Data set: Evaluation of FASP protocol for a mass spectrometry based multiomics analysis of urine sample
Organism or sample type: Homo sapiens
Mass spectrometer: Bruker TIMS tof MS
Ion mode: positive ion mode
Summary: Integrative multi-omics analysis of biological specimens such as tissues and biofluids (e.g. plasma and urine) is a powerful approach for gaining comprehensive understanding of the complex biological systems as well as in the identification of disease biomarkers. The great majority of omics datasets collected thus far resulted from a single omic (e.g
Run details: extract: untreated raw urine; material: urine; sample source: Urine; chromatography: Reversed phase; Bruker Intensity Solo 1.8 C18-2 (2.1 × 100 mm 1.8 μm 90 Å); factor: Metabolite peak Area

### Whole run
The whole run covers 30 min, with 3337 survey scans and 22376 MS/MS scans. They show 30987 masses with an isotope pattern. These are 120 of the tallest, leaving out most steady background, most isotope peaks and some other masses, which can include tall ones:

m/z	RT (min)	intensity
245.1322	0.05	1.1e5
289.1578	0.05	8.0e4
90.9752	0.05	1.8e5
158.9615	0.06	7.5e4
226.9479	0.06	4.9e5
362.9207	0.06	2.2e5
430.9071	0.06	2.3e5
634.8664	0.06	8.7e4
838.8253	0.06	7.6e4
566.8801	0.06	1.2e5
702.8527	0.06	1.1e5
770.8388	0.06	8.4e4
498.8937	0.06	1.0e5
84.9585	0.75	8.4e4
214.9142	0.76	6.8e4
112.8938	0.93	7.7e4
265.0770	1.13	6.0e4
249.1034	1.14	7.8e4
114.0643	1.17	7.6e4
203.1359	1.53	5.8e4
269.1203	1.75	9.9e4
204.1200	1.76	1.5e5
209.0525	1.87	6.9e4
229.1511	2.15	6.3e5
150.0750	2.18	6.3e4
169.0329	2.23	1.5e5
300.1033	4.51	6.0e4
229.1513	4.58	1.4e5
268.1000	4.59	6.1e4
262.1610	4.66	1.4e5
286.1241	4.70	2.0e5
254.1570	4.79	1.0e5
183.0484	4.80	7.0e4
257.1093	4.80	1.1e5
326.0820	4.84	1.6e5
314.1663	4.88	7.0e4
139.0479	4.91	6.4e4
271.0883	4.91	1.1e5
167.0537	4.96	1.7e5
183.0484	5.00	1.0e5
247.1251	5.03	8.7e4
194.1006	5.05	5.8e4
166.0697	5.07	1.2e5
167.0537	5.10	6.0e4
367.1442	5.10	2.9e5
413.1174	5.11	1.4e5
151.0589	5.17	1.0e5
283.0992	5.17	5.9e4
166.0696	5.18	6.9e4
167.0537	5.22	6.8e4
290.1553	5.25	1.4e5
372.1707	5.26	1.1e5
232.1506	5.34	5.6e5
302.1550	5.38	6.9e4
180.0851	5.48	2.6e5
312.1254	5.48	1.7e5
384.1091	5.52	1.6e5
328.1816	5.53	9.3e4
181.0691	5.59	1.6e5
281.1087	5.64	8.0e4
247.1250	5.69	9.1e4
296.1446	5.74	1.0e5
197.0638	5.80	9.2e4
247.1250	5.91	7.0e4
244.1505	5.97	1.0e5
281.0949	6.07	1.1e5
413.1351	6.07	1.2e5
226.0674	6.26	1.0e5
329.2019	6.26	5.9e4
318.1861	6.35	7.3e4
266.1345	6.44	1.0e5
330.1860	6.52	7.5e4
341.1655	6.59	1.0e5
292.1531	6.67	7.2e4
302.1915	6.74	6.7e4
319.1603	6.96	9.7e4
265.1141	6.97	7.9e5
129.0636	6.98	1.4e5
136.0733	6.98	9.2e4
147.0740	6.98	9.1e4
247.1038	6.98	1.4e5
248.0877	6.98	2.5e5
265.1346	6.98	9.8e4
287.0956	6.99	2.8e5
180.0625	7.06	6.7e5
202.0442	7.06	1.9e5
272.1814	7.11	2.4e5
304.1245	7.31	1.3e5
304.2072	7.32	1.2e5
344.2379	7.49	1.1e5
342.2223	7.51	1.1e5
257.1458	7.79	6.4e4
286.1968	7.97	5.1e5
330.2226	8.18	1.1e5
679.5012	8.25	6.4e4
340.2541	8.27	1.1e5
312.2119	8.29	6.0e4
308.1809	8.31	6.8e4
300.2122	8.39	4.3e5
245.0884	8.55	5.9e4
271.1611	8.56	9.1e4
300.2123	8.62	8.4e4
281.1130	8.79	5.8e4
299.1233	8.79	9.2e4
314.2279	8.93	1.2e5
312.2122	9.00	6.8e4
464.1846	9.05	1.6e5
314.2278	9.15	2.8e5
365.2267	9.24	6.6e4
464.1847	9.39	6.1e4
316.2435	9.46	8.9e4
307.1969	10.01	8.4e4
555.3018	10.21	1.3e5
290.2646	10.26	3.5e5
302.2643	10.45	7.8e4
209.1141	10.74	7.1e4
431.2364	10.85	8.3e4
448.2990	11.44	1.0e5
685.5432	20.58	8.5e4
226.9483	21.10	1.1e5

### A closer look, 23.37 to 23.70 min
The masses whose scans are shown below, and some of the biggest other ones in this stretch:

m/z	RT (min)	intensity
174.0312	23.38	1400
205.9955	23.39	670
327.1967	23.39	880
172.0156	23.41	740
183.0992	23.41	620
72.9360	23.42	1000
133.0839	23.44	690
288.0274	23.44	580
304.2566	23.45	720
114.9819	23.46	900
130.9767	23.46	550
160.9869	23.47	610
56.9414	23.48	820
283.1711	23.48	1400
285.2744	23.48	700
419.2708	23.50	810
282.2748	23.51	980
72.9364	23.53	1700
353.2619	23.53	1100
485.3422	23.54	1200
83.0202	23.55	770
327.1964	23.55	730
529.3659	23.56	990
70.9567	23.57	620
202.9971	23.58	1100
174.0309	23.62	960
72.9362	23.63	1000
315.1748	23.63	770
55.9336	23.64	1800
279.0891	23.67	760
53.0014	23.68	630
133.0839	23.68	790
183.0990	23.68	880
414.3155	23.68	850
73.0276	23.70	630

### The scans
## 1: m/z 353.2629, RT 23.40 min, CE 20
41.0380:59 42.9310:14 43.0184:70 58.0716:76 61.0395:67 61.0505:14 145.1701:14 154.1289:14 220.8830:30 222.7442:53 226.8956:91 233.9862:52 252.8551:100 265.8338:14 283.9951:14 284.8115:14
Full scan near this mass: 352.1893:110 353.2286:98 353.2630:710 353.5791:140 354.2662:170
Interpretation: By mass alone: 145.1701 C8H21N2+, 43.0184 C2H3O+, 41.0380 C3H5+.

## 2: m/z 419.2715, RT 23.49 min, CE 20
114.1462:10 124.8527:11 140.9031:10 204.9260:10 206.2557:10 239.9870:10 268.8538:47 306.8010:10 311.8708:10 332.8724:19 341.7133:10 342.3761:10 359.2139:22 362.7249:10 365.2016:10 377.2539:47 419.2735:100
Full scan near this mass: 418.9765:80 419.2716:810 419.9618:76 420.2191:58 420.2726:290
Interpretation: Ion formula probably C23H40NaO5+. Another ion of the same compound would help confirm this. Some main peaks are unassigned, so the spectrum may be mixed.

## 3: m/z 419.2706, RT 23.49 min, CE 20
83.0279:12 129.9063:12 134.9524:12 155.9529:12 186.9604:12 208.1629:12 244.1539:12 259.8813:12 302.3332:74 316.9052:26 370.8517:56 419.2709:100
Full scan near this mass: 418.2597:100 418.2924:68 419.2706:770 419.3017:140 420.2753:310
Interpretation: Ion formula probably C23H40NaO5+. Another ion of the same compound would help confirm this. Some main peaks are unassigned, so the spectrum may be mixed.

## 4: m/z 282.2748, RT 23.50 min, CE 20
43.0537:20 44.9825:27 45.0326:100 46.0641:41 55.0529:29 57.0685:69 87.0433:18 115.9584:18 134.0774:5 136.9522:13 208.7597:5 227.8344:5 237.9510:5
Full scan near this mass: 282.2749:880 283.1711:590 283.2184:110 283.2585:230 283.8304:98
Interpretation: Ion formula probably C18H36NO+. This scan alone may not settle the call.
Peaks: 43.0537: C3H7+; 45.0326: C2H5O+; 46.0641: C2H8N+; 55.0529: C4H7+; 57.0685: C4H9+

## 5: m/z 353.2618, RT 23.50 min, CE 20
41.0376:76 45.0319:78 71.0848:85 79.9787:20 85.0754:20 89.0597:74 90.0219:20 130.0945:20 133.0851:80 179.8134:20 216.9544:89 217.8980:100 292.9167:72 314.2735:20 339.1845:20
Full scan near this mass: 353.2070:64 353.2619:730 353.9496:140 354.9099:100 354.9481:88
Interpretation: By mass alone: 89.0597 C4H9O2+, 85.0754 C4H9N2+, 71.0848 C5H11+, 45.0319 C2H5O+, 41.0376 C3H5+. Often a marker: 89.0597 (polyethylene glycol unit); isomers are possible.

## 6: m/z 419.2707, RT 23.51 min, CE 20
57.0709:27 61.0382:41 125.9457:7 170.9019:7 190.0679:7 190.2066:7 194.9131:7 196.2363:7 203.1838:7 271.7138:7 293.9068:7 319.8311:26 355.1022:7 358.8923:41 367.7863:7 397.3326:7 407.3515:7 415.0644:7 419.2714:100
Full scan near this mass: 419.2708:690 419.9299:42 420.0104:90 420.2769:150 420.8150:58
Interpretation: Ion formula probably C23H40NaO5+. Another ion of the same compound would help confirm this.

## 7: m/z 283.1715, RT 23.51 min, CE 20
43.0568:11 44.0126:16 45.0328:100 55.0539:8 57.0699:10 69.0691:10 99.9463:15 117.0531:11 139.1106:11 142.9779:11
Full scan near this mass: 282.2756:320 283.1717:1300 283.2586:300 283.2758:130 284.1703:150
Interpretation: C12H27O7+; most likely C12H26O7 as [M+H]+. No structure assigned. This scan alone may not settle the call.
Structure candidates for C12H26O7 [M+H]+, most likely first: Hexaethylene glycol, OCCOCCOCCOCCOCCOCCO 0.35; not listed 0.65
Peaks: 45.0328: C2H5O+; 55.0539: C4H7+; 57.0699: C4H9+; 69.0691: C5H9+; 117.0531: C5H9O3+; 139.1106: C9H15O+

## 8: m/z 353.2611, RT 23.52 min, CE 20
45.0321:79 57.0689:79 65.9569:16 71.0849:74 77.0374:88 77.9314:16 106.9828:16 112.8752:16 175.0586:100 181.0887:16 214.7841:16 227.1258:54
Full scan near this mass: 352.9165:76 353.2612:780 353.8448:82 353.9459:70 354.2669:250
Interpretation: By mass alone: 71.0849 C5H11+, 57.0689 C4H9+, 45.0321 C2H5O+.

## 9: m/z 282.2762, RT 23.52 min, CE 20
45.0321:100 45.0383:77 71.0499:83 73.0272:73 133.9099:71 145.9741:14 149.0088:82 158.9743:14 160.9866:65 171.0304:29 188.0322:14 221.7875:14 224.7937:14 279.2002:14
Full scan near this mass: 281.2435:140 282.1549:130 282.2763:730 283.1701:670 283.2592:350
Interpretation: Ion formula probably C18H36NO+. This scan alone may not settle the call. Some main peaks are unassigned, so the spectrum may be mixed.

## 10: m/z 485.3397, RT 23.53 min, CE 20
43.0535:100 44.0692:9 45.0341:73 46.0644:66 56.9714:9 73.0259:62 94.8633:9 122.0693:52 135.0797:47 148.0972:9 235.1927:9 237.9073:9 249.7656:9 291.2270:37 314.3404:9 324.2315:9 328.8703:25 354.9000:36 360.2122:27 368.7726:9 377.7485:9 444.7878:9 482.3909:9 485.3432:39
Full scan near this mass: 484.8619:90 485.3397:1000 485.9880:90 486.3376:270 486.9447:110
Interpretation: By mass alone: 46.0644 C2H8N+, 45.0341 C2H5O+, 43.0535 C3H7+.

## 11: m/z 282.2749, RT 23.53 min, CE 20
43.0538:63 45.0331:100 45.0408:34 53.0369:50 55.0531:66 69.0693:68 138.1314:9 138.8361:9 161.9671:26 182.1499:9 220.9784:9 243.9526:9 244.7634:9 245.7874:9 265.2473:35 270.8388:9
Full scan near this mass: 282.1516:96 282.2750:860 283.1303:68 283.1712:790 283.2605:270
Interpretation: Ion formula probably C18H36NO+. This scan alone may not settle the call.
Peaks: 43.0538: C3H7+; 45.0331: C2H5O+; 53.0369: C4H5+; 55.0531: C4H7+; 69.0693: C5H9+

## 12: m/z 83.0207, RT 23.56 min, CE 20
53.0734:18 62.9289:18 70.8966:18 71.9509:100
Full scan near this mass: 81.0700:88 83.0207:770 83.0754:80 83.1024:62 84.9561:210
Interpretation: Ion formula probably CH4N2NaO+. Another ion of the same compound would help confirm this. Some main peaks are unassigned, so the spectrum may be mixed.

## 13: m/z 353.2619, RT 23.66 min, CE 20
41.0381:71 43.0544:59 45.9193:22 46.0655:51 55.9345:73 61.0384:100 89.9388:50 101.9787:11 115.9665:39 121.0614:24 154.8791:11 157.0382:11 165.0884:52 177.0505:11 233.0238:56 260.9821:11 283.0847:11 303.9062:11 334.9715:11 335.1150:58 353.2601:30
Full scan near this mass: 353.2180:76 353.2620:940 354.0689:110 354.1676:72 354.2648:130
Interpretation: By mass alone: 46.0655 C2H8N+, 43.0544 C3H7+, 41.0381 C3H5+.

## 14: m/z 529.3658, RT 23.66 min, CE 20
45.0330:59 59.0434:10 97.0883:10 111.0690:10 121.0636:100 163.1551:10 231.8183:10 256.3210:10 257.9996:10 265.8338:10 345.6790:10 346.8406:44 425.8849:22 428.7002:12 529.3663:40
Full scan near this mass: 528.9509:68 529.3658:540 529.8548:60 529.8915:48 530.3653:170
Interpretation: By mass alone: 163.1551 C6H19N4O+, 45.0330 C2H5O+.

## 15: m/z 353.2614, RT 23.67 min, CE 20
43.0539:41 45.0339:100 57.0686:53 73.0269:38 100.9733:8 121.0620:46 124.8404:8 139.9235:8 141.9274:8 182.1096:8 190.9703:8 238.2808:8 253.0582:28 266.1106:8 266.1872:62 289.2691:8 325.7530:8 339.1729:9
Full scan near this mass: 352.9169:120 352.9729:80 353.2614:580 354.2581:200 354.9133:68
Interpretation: By mass alone: 73.0269 C3H5O2+, 57.0686 C4H9+, 45.0339 C2H5O+, 43.0539 C3H7+.

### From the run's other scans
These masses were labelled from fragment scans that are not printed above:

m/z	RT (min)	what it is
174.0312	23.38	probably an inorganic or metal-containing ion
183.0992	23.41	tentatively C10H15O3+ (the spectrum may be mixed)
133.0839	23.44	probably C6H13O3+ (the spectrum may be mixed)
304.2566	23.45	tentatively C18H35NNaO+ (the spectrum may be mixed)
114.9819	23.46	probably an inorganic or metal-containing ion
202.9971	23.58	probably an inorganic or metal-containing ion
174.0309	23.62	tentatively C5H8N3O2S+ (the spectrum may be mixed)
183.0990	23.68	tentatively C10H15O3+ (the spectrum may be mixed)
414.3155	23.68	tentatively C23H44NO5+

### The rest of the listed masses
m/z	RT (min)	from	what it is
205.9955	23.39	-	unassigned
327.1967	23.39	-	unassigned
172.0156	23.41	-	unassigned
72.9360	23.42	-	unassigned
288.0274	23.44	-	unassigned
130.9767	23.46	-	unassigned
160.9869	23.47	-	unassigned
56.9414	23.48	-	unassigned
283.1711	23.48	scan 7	probably C12H26O7 [M+H]+
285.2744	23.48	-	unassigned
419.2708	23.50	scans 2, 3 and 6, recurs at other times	tentatively C23H40NaO5+ (the spectrum may be mixed) (perhaps background, or a peak's tail)
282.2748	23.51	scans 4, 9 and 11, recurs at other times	tentatively C18H36NO+ (perhaps background, or a peak's tail)
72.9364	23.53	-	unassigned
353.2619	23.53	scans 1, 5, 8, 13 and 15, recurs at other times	unassigned (perhaps background, or a peak's tail)
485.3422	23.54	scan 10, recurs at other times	unassigned (perhaps background, or a peak's tail)
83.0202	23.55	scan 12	tentatively CH4N2NaO+ (the spectrum may be mixed)
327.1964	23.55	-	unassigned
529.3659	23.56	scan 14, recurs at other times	unassigned (perhaps background, or a peak's tail)
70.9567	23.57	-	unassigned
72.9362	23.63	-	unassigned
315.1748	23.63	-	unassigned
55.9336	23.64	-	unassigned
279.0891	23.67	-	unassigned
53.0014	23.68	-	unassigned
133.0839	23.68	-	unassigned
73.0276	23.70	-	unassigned